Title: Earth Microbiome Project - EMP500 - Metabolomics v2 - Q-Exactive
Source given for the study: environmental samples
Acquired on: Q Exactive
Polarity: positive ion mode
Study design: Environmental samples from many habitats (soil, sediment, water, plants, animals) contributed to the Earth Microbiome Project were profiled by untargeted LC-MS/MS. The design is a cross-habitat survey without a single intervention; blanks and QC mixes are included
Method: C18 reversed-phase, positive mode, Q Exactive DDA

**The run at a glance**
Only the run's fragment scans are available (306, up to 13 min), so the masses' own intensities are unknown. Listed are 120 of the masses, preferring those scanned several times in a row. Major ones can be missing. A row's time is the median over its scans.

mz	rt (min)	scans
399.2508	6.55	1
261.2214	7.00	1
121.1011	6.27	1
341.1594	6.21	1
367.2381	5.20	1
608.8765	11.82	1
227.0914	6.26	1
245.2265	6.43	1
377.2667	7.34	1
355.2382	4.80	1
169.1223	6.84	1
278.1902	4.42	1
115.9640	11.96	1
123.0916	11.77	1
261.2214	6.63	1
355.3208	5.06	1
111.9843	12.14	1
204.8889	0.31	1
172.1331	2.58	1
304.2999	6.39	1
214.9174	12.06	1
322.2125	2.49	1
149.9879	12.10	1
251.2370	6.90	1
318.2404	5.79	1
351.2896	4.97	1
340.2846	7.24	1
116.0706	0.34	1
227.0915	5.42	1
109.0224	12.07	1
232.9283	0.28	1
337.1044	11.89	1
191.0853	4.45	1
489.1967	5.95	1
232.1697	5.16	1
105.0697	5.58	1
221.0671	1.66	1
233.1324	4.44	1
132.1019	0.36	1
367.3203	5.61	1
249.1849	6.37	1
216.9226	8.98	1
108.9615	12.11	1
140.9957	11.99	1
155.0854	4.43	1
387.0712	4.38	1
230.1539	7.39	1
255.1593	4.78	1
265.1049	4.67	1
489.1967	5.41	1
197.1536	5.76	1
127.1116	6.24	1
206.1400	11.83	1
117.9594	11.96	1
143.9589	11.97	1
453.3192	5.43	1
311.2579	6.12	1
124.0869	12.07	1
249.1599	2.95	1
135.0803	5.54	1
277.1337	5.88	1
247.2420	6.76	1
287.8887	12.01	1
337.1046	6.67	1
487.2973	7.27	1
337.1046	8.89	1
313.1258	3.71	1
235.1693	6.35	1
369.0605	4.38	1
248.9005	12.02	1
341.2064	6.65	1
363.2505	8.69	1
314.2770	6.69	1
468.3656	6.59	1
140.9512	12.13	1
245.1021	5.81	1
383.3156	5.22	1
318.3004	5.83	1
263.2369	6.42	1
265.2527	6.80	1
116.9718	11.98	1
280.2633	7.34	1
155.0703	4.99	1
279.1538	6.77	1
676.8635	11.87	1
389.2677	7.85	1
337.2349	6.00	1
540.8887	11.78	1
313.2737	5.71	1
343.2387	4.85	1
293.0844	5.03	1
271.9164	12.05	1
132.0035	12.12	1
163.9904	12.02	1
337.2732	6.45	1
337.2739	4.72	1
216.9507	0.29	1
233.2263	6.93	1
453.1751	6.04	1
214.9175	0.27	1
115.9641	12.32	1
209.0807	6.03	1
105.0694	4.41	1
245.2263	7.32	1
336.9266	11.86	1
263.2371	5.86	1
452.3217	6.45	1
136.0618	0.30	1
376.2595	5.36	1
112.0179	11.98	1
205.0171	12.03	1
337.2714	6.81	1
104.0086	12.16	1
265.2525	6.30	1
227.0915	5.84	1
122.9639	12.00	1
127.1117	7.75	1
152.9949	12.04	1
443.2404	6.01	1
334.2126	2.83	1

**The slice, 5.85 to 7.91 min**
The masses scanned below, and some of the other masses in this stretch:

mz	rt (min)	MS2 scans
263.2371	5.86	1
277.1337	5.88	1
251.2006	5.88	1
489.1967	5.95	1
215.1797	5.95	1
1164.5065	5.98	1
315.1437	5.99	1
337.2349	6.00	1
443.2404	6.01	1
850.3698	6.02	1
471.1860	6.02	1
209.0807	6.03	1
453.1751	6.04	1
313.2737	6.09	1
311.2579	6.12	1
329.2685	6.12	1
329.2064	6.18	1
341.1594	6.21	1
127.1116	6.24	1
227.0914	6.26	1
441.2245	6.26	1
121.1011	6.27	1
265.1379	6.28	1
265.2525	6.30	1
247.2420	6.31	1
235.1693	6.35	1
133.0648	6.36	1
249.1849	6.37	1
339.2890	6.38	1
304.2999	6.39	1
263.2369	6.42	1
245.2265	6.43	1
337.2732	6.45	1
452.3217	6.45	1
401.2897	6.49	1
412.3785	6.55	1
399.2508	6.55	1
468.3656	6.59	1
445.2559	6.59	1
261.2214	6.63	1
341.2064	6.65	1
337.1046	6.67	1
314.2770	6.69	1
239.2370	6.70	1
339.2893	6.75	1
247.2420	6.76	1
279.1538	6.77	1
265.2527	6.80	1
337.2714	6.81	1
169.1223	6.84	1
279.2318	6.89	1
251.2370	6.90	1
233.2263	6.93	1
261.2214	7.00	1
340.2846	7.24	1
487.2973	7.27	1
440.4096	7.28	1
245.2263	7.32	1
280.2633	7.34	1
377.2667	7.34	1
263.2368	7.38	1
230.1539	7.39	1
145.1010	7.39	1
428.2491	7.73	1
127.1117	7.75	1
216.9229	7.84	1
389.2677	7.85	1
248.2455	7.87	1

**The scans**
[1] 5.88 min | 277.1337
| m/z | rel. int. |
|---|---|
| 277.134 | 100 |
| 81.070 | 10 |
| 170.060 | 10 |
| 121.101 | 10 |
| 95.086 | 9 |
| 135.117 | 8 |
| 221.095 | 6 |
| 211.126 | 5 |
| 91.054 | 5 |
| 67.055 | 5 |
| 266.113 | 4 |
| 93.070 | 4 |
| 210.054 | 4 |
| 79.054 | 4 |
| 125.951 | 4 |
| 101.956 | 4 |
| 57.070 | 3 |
Ion formula probably C18H17N2O+.
Peak formulas, by exact mass: 277.134 = C18H17N2O+ precursor; 170.060 = C11H8NO+ loss of C7H9N; 95.086 = C7H11+ loss of C11H6N2O; 93.070 = C7H9+ loss of C11H8N2O; 91.054 = C7H7+ loss of C11H10N2O; 81.070 = C6H9+ loss of C12H8N2O; 79.054 = C6H7+ loss of C12H10N2O; 67.055 = C5H7+; 57.070 = C4H9+

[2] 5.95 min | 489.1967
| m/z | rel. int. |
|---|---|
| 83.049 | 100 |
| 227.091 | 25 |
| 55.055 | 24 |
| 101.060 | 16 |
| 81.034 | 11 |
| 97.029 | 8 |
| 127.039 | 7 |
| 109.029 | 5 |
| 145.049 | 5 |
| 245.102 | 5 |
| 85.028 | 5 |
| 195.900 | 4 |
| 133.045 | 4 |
The ion is C22H33O12+.
Peak formulas, by exact mass: 245.102 = C11H17O6+; 227.091 = C11H15O5+; 145.049 = C6H9O4+; 127.039 = C6H7O3+; 109.029 = C6H5O2+; 101.060 = C5H9O2+; 97.029 = C5H5O2+; 85.028 = C4H5O2+; 83.049 = C5H7O+; 81.034 = C5H5O+; 55.055 = C4H7+

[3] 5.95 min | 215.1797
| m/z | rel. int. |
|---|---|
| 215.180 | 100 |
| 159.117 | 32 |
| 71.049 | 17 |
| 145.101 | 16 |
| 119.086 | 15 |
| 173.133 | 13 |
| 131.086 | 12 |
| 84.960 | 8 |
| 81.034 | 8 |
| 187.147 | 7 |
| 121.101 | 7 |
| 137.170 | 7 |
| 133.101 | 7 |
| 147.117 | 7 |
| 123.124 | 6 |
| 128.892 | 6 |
Ion formula probably C16H23+.
Peak formulas, by exact mass: 215.180 = C16H23+ precursor; 187.147 = C14H19+ loss of C2H4; 173.133 = C13H17+ loss of C3H6; 159.117 = C12H15+ loss of C4H8; 147.117 = C11H15+ loss of C5H8; 145.101 = C11H13+ loss of C5H10; 133.101 = C10H13+ loss of C6H10; 131.086 = C10H11+ loss of C6H12; 121.101 = C9H13+ loss of C7H10; 119.086 = C9H11+ loss of C7H12

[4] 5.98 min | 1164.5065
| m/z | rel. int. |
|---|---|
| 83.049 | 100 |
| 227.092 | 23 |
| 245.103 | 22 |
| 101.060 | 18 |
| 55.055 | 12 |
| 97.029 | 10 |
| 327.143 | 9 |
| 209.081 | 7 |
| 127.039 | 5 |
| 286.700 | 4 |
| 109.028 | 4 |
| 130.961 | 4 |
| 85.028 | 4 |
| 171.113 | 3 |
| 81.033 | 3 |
Fragments with one fitting formula: 127.039 C6H7O3+, 101.060 C5H9O2+, 97.029 C5H5O2+, 83.049 C5H7O+, 55.055 C4H7+.

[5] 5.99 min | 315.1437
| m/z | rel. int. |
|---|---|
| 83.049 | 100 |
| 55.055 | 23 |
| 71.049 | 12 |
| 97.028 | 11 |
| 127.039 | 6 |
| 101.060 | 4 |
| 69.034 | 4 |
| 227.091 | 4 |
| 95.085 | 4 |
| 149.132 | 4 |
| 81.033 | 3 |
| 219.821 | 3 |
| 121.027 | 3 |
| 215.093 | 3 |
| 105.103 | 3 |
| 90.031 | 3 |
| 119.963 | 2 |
Ion formula probably C15H23O7+.
Peak formulas, by exact mass: 227.091 = C11H15O5+ loss of C4H8O2; 127.039 = C6H7O3+ loss of C9H16O4; 101.060 = C5H9O2+; 97.028 = C5H5O2+; 83.049 = C5H7O+; 71.049 = C4H7O+; 69.034 = C4H5O+; 55.055 = C4H7+

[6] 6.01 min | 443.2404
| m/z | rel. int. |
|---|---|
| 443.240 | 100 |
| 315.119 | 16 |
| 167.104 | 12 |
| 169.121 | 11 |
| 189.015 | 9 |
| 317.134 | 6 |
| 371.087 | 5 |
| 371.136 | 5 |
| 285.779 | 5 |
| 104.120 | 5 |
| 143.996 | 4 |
The ion is C24H36NaO6+. A better scan would help confirm this.

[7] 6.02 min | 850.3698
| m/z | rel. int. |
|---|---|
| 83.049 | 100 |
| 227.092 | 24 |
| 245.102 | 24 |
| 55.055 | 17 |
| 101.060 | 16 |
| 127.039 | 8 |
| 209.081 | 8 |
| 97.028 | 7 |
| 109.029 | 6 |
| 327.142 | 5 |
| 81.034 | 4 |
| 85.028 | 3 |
Fragments with one fitting formula: 127.039 C6H7O3+, 109.029 C6H5O2+, 101.060 C5H9O2+, 97.028 C5H5O2+, 83.049 C5H7O+.

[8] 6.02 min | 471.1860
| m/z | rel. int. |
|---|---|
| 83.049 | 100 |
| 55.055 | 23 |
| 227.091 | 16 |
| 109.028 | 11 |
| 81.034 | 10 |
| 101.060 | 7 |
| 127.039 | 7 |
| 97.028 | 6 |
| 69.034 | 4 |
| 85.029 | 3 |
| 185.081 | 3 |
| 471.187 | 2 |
The ion is C22H31O11+.
Peak formulas, by exact mass: 471.187 = C22H31O11+ precursor; 227.091 = C11H15O5+; 127.039 = C6H7O3+; 109.028 = C6H5O2+; 101.060 = C5H9O2+; 97.028 = C5H5O2+; 83.049 = C5H7O+; 81.034 = C5H5O+; 55.055 = C4H7+

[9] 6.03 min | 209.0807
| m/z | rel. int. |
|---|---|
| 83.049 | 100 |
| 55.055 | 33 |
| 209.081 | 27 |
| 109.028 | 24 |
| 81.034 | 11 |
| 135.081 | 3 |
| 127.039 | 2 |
Likely formula C11H12O4 ([M+H]+, ion C11H13O4+).
Peak formulas, by exact mass: 209.081 = C11H13O4+ precursor; 109.028 = C6H5O2+ loss of C5H8O2; 83.049 = C5H7O+ loss of C6H6O3; 81.034 = C5H5O+ loss of C6H8O3; 55.055 = C4H7+ loss of C7H6O4

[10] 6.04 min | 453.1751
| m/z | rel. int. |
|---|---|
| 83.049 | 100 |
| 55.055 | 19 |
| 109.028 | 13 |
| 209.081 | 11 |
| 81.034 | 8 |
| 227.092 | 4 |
The ion is C22H29O10+.
Peak formulas, by exact mass: 209.081 = C11H13O4+; 109.028 = C6H5O2+; 83.049 = C5H7O+; 81.034 = C5H5O+; 55.055 = C4H7+
Candidates for C11H14O5 [2M+H]+, with the chance of each: CC=C(C)C(=O)OC1C=CC(=O)OC1CO, p=20%; not listed, p=80%

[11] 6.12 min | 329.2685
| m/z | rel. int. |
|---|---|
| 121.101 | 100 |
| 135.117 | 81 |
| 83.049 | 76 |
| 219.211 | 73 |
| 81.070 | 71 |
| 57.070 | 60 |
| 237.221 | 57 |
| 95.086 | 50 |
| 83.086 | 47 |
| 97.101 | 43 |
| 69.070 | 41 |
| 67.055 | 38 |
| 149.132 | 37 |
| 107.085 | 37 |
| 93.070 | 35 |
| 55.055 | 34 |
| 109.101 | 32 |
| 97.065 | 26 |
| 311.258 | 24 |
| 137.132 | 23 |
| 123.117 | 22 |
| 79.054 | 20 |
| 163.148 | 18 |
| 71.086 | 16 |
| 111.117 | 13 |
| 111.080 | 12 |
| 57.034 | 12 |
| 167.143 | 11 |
Likely formula C19H36O4 ([M+H]+, ion C19H37O4+). Likely class: Glycerolipids.
Peak formulas, by exact mass: 311.258 = C19H35O3+ loss of H2O; 237.221 = C16H29O+ loss of C3H8O3; 219.211 = C16H27+; 167.143 = C11H19O+ loss of C8H18O3; 163.148 = C12H19+; 149.132 = C11H17+; 137.132 = C10H17+ loss of C9H20O4; 135.117 = C10H15+; 123.117 = C9H15+; 121.101 = C9H13+; 111.117 = C8H15+; 111.080 = C7H11O+; 109.101 = C8H13+; 107.085 = C8H11+; 97.101 = C7H13+; 97.065 = C6H9O+; 95.086 = C7H11+; 93.070 = C7H9+; 83.086 = C6H11+; 83.049 = C5H7O+; 81.070 = C6H9+; 79.054 = C6H7+; 71.086 = C5H11+; 69.070 = C5H9+; 67.055 = C5H7+; 57.070 = C4H9+; 57.034 = C3H5O+; 55.055 = C4H7+

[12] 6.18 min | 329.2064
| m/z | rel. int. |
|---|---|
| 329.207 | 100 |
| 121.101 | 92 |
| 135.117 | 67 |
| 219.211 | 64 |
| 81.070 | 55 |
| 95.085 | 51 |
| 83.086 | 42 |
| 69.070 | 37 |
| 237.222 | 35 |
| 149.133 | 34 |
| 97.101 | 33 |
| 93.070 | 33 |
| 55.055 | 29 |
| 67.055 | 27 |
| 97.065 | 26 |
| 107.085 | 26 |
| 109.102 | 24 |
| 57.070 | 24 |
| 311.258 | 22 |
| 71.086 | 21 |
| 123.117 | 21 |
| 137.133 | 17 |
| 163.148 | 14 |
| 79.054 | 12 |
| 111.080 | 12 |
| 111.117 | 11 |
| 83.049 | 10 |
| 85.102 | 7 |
Fragments with one fitting formula: 163.148 C12H19+, 149.133 C11H17+, 137.133 C10H17+, 135.117 C10H15+, 123.117 C9H15+, 121.101 C9H13+, 111.117 C8H15+, 111.080 C7H11O+, 109.102 C8H13+, 107.085 C8H11+, 97.101 C7H13+, 97.065 C6H9O+, 95.085 C7H11+, 93.070 C7H9+, 85.102 C6H13+, 83.086 C6H11+, 83.049 C5H7O+, 81.070 C6H9+, 79.054 C6H7+, 71.086 C5H11+, 69.070 C5H9+, 67.055 C5H7+.

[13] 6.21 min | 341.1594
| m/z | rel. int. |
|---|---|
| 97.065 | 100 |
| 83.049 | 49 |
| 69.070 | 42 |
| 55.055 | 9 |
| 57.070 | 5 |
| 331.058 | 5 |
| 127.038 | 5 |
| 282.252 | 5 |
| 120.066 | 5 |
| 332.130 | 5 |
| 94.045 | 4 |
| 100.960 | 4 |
The ion is C17H25O7+.
Peak formulas, by exact mass: 97.065 = C6H9O+; 83.049 = C5H7O+; 69.070 = C5H9+; 57.070 = C4H9+; 55.055 = C4H7+

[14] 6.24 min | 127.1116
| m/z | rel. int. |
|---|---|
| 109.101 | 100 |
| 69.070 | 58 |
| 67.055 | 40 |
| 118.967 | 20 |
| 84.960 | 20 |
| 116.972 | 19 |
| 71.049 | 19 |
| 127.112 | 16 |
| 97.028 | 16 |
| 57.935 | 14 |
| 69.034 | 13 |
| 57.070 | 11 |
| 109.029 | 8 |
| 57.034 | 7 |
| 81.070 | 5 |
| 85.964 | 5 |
The ion is C8H15O+.
Peak formulas, by exact mass: 127.112 = C8H15O+ precursor; 109.101 = C8H13+ loss of H2O; 81.070 = C6H9+ loss of C2H6O; 71.049 = C4H7O+ loss of C4H8; 69.070 = C5H9+ loss of C3H6O; 69.034 = C4H5O+ loss of C4H10; 67.055 = C5H7+ loss of C3H8O; 57.070 = C4H9+ loss of C4H6O; 57.034 = C3H5O+ loss of C5H10

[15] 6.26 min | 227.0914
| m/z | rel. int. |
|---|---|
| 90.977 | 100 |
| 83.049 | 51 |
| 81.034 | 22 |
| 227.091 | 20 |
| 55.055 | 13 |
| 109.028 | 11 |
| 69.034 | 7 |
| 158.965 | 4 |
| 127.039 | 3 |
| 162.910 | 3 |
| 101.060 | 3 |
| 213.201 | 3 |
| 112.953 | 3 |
The ion is C11H15O5+.

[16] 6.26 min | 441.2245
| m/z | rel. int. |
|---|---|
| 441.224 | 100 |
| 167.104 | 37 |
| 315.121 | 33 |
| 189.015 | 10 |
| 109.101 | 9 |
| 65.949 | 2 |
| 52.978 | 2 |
Likely formula C24H34O6 ([M+Na]+, ion C24H34NaO6+).
Peak formulas, by exact mass: 441.224 = C24H34NaO6+ precursor; 315.121 = C16H20NaO5+ loss of C8H14O; 189.015 = C8H6NaO4+; 167.104 = C8H16NaO2+; 109.101 = C8H13+
Candidates for C24H34O6 [M+Na]+, with the chance of each: bis(2-ethyl-5-oxohexyl) benzene-1,2-dicarboxylate, CCC(CCC(C)=O)COC(=O)c1ccccc1C(=O)OCC(CC)CCC(C)=O, p=46%; dioctanoyl benzene-1,2-dicarboxylate, CCCCCCCC(=O)OC(=O)c1ccccc1C(=O)OC(=O)CCCCCCC, p=5%; bis(2-ethylhexanoyl) benzene-1,2-dicarboxylate, CCCCC(CC)C(=O)OC(=O)c1ccccc1C(=O)OC(=O)C(CC)CCCC, p=4%; not listed, p=45%

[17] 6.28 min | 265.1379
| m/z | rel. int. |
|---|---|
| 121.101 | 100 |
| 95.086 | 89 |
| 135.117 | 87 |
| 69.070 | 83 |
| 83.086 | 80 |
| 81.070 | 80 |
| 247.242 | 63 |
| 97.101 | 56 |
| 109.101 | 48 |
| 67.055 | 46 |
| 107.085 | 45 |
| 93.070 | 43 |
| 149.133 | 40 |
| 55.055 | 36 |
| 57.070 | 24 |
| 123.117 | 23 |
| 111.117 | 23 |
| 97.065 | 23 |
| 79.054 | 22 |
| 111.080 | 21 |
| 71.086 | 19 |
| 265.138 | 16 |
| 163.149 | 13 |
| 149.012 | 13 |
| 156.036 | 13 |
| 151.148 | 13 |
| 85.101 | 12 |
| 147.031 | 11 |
Fragments with one fitting formula: 163.149 C12H19+, 151.148 C11H19+, 149.133 C11H17+, 135.117 C10H15+, 123.117 C9H15+, 121.101 C9H13+, 111.117 C8H15+, 111.080 C7H11O+, 109.101 C8H13+, 107.085 C8H11+, 97.101 C7H13+, 97.065 C6H9O+, 95.086 C7H11+, 93.070 C7H9+, 85.101 C6H13+, 83.086 C6H11+, 81.070 C6H9+, 79.054 C6H7+, 71.086 C5H11+, 69.070 C5H9+, 67.055 C5H7+.

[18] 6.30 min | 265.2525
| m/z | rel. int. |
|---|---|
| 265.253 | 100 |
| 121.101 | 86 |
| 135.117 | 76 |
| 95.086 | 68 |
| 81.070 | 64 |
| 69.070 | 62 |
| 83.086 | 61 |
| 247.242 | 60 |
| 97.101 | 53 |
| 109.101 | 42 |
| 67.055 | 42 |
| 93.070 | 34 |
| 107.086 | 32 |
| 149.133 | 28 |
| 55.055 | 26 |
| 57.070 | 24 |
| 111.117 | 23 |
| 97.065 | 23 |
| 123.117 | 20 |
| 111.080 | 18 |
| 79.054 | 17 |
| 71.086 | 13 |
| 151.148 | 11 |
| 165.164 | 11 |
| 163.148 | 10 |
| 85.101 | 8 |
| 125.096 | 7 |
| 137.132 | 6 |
C18H34O2, seen as [M+H-H2O]+: FA 18:1. Double-bond position and branching are not determined. Belongs to fatty acid.
Peak formulas, by exact mass: 265.253 = C18H33O+ precursor; 247.242 = C18H31+ loss of H2O; 165.164 = C12H21+ loss of C6H12O; 163.148 = C12H19+ loss of C6H14O; 151.148 = C11H19+ loss of C7H14O; 149.133 = C11H17+ loss of C7H16O; 137.132 = C10H17+ loss of C8H16O; 135.117 = C10H15+ loss of C8H18O; 125.096 = C8H13O+ loss of C10H20; 123.117 = C9H15+ loss of C9H18O; 121.101 = C9H13+ loss of C9H20O; 111.117 = C8H15+ loss of C10H18O; 111.080 = C7H11O+ loss of C11H22; 109.101 = C8H13+ loss of C10H20O; 107.086 = C8H11+ loss of C10H22O; 97.101 = C7H13+ loss of C11H20O; 97.065 = C6H9O+ loss of C12H24; 95.086 = C7H11+ loss of C11H22O; 93.070 = C7H9+ loss of C11H24O; 85.101 = C6H13+ loss of C12H20O; 83.086 = C6H11+ loss of C12H22O; 81.070 = C6H9+ loss of C12H24O; 79.054 = C6H7+ loss of C12H26O; 71.086 = C5H11+ loss of C13H22O; 69.070 = C5H9+ loss of C13H24O; 67.055 = C5H7+ loss of C13H26O; 57.070 = C4H9+; 55.055 = C4H7+

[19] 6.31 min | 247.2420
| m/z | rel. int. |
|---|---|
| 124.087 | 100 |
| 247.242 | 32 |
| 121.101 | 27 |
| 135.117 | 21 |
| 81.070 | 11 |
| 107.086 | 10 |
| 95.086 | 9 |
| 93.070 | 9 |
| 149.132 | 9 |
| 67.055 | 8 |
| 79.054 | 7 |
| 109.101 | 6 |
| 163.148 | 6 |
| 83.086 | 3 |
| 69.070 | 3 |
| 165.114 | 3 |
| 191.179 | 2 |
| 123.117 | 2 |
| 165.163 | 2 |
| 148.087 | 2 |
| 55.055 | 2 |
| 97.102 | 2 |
Elutes with scan 18, and together they fit one molecule, C18H34O2, as [M+H-H2O]+ there and [M+H-2H2O]+ here. The ion is then C18H31+.

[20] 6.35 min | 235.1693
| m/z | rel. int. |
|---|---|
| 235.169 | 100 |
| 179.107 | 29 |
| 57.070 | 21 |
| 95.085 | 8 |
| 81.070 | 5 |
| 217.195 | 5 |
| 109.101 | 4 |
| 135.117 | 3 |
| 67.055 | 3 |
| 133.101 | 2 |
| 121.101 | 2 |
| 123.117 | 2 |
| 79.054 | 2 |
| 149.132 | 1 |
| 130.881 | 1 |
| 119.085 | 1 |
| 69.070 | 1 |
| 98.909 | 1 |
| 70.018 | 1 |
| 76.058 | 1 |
The ion is C15H23O2+.
Peak formulas, by exact mass: 235.169 = C15H23O2+ precursor; 179.107 = C11H15O2+ loss of C4H8; 149.132 = C11H17+ loss of C4H6O2; 135.117 = C10H15+ loss of C5H8O2; 133.101 = C10H13+ loss of C5H10O2; 123.117 = C9H15+ loss of C6H8O2; 121.101 = C9H13+ loss of C6H10O2; 119.085 = C9H11+ loss of C6H12O2; 109.101 = C8H13+ loss of C7H10O2; 95.085 = C7H11+ loss of C8H12O2; 81.070 = C6H9+ loss of C9H14O2; 79.054 = C6H7+ loss of C9H16O2; 69.070 = C5H9+ loss of C10H14O2; 67.055 = C5H7+ loss of C10H16O2; 57.070 = C4H9+ loss of C11H14O2

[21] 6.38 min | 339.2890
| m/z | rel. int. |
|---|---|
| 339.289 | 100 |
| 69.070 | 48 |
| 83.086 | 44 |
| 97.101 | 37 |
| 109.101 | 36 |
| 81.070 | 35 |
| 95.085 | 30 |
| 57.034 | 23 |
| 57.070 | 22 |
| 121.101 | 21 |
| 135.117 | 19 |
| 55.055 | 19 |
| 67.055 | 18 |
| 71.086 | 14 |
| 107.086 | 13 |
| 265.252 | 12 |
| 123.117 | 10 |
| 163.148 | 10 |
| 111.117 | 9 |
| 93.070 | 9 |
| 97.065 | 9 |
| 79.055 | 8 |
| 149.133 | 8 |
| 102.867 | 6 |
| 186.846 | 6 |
[M+H-H2O]+ of MG 18:1, C21H40O4; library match, given at the level the spectrum supports. Double-bond position and branching are not determined. Class: monoacylglycerol.
Peak formulas, by exact mass: 339.289 = C21H39O3+ precursor; 265.252 = C18H33O+ loss of C3H6O2; 163.148 = C12H19+ loss of C9H20O3; 149.133 = C11H17+ loss of C10H22O3; 135.117 = C10H15+; 123.117 = C9H15+; 121.101 = C9H13+; 111.117 = C8H15+; 109.101 = C8H13+; 107.086 = C8H11+; 97.101 = C7H13+; 97.065 = C6H9O+; 95.085 = C7H11+; 93.070 = C7H9+; 83.086 = C6H11+; 81.070 = C6H9+; 79.055 = C6H7+; 71.086 = C5H11+; 69.070 = C5H9+; 67.055 = C5H7+; 57.070 = C4H9+; 57.034 = C3H5O+; 55.055 = C4H7+

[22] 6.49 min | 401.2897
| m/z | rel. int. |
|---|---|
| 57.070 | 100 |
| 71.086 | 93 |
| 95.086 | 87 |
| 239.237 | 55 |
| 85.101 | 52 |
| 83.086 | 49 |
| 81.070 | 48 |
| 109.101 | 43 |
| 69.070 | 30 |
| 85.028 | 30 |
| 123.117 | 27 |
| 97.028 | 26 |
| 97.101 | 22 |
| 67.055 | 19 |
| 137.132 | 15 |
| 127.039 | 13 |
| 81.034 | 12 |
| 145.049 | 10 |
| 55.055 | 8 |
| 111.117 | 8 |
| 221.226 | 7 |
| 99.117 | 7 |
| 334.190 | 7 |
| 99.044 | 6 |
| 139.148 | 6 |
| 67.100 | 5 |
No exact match. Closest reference: Ascorbyl palmitate, CCCCCCCCCCCCCCCC(=O)OCC(O)C1OC(=O)C(O)=C1O ([M+H]+ 415.2690), shifted by -13.9793 (+H2 -O). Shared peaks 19, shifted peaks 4. Likely C22H40O6, observed as [M+H]+. Suggests a carbonyl reduced to CH2. The formula is firmer than the structure.
Peak formulas, by exact mass: 239.237 = C16H31O+ loss of C6H10O5; 221.226 = C16H29+ loss of C6H12O6; 145.049 = C6H9O4+; 137.132 = C10H17+; 127.039 = C6H7O3+; 123.117 = C9H15+; 111.117 = C8H15+; 109.101 = C8H13+; 99.117 = C7H15+; 99.044 = C5H7O2+; 97.101 = C7H13+; 97.028 = C5H5O2+; 95.086 = C7H11+; 85.101 = C6H13+; 85.028 = C4H5O2+; 83.086 = C6H11+; 81.070 = C6H9+; 81.034 = C5H5O+; 71.086 = C5H11+; 69.070 = C5H9+; 67.055 = C5H7+; 57.070 = C4H9+; 55.055 = C4H7+

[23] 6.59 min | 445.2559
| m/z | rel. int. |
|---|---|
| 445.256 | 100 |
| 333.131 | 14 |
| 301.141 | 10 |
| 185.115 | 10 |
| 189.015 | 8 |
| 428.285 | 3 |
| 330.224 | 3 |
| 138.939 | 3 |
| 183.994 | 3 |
Likely formula C24H38O6 ([M+Na]+, ion C24H38NaO6+).
Peak formulas, by exact mass: 445.256 = C24H38NaO6+ precursor; 333.131 = C16H22NaO6+ loss of C8H16; 301.141 = C16H22NaO4+ loss of C8H16O2; 189.015 = C8H6NaO4+; 185.115 = C8H18NaO3+

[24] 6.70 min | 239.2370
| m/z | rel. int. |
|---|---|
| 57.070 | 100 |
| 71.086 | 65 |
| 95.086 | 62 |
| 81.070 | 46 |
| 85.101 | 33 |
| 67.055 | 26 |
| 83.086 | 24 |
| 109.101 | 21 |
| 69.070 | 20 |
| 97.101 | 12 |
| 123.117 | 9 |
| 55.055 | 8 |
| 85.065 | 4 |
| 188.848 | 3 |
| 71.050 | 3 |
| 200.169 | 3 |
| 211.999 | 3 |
The ion is C16H31O+. Likely class: Fatty Acyls.
Peak formulas, by exact mass: 123.117 = C9H15+ loss of C7H16O; 109.101 = C8H13+ loss of C8H18O; 97.101 = C7H13+ loss of C9H18O; 95.086 = C7H11+ loss of C9H20O; 85.101 = C6H13+ loss of C10H18O; 85.065 = C5H9O+ loss of C11H22; 83.086 = C6H11+ loss of C10H20O; 81.070 = C6H9+ loss of C10H22O; 71.086 = C5H11+ loss of C11H20O; 69.070 = C5H9+ loss of C11H22O; 67.055 = C5H7+ loss of C11H24O; 57.070 = C4H9+ loss of C12H22O; 55.055 = C4H7+ loss of C12H24O

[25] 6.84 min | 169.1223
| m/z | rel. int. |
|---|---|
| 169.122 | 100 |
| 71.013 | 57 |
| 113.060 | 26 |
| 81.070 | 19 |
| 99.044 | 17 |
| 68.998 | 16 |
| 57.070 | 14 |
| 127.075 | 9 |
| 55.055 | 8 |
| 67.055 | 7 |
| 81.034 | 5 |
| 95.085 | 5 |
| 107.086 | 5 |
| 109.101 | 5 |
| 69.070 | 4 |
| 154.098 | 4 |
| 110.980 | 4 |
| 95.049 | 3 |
Likely formula C10H16O2 ([M+H]+, ion C10H17O2+).
Peak formulas, by exact mass: 169.122 = C10H17O2+ precursor; 127.075 = C7H11O2+ loss of C3H6; 113.060 = C6H9O2+ loss of C4H8; 109.101 = C8H13+ loss of C2H4O2; 107.086 = C8H11+ loss of C2H6O2; 99.044 = C5H7O2+ loss of C5H10; 95.085 = C7H11+ loss of C3H6O2; 95.049 = C6H7O+ loss of C4H10O; 81.070 = C6H9+ loss of C4H8O2; 81.034 = C5H5O+ loss of C5H12O; 71.013 = C3H3O2+ loss of C7H14; 69.070 = C5H9+ loss of C5H8O2; 68.998 = C3HO2+ loss of C7H16; 67.055 = C5H7+ loss of C5H10O2; 57.070 = C4H9+ loss of C6H8O2; 55.055 = C4H7+ loss of C6H10O2

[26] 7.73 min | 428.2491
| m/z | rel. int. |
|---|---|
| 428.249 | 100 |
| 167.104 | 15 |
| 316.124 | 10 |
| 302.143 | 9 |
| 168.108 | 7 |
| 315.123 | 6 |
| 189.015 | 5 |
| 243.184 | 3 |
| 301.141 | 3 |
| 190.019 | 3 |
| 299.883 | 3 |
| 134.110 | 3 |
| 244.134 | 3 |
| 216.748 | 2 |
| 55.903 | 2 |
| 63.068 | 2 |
The ion is C24H36NaO5+. What was isolated is the M+1 isotope of that ion.

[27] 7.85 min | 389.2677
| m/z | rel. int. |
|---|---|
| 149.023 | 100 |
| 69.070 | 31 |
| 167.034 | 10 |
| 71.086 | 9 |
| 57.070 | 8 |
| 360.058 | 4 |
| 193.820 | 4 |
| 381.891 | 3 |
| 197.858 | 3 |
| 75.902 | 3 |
Likely formula C24H36O4 ([M+H]+, ion C24H37O4+). Likely class: Benzene and substituted derivatives.
Peak formulas, by exact mass: 167.034 = C8H7O4+; 149.023 = C8H5O3+; 71.086 = C5H11+; 69.070 = C5H9+; 57.070 = C4H9+
Candidates for C24H36O4 [M+H]+, with the chance of each: 2-O-(2-cyclohexylethyl) 1-O-octyl benzene-1,2-dicarboxylate, CCCCCCCCOC(=O)c1ccccc1C(=O)OCCC1CCCCC1, p=14%; CCCCC(CC)COC(=O)c1ccccc1C(=O)OCCC1CCCCC1, p=14%; 2-O-(2-ethylcyclohexyl) 1-O-octyl benzene-1,2-dicarboxylate, CCCCCCCCOC(=O)c1ccccc1C(=O)OC1CCCCC1CC, p=5%; not listed, p=67%

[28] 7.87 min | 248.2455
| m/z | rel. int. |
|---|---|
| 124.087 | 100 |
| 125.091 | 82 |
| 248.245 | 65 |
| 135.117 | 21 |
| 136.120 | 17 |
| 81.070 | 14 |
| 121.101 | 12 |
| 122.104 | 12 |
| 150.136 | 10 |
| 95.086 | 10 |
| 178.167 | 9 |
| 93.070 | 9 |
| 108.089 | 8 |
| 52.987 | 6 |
Ion formula probably C18H31+. What was isolated is the M+1 isotope of that ion.

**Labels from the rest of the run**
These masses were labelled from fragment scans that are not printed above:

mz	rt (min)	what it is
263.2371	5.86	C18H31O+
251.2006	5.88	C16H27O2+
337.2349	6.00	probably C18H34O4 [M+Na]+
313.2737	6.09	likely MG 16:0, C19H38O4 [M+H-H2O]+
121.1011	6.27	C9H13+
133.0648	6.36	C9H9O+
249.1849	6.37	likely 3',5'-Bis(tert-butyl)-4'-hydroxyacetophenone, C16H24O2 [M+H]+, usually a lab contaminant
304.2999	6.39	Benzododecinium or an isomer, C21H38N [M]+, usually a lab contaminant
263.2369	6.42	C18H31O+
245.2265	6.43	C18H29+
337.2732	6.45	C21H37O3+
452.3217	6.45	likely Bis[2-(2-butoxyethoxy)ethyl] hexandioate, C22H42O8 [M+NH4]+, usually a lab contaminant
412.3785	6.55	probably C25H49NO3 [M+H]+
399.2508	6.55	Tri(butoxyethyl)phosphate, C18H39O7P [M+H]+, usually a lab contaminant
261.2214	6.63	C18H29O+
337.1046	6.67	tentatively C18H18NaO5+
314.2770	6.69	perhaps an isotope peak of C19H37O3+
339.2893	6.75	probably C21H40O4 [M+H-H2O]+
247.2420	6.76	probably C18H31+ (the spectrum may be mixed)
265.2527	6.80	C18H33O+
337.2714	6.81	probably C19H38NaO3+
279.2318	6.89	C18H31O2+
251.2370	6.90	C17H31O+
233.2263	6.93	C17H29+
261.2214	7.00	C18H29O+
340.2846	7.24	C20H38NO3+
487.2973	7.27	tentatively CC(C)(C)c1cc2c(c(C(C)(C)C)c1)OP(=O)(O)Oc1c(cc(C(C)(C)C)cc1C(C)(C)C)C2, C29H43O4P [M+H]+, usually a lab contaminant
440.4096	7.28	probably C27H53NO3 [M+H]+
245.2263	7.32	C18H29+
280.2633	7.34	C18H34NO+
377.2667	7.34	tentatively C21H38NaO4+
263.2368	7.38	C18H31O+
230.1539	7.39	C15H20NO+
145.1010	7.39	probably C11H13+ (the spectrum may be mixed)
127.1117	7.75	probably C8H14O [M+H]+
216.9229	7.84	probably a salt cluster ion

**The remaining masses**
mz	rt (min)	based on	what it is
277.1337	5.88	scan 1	tentatively C18H17N2O+
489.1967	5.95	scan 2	C22H33O12+
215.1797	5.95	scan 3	tentatively C16H23+
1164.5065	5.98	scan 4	unassigned
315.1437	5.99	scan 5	tentatively C15H23O7+
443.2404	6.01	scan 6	probably C24H36NaO6+
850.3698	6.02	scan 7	unassigned
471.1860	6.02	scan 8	C22H31O11+
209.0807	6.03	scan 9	probably C11H12O4 [M+H]+
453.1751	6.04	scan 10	C22H29O10+
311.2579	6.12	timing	probably [M+H-H2O]+ of the molecule that gives 329.2685 (C19H36O4)
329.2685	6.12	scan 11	probably C19H36O4 [M+H]+
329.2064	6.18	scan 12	unassigned
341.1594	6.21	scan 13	C17H25O7+
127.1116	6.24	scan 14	C8H15O+
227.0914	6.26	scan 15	probably C11H15O5+
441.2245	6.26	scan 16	probably C24H34O6 [M+Na]+
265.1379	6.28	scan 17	unassigned
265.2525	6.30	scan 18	putatively FA 18:1, C18H34O2 [M+H-H2O]+
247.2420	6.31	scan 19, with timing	probably [M+H-2H2O]+ of the molecule that gives 265.2525 (putatively FA 18:1)
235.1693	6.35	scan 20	C15H23O2+
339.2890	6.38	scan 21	putatively MG 18:1, C21H40O4 [M+H-H2O]+
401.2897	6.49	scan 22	probably C22H40O6 [M+H]+
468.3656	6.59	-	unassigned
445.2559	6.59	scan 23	probably C24H38O6 [M+Na]+
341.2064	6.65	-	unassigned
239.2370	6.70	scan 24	C16H31O+
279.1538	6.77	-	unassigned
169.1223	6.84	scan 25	probably C10H16O2 [M+H]+
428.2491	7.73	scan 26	perhaps an isotope peak of C24H36NaO5+
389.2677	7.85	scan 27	probably C24H36O4 [M+H]+
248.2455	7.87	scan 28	perhaps an isotope peak of C18H31+

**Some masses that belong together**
- At 6.12 min, 2 masses probably come from one molecule, C19H36O4: 329.2685 [M+H]+ and 311.2579 [M+H-H2O]+.
- At 6.30 min, 2 masses probably come from one molecule, putatively FA 18:1 (C18H34O2): 265.2525 [M+H-H2O]+ and 247.2420 [M+H-2H2O]+.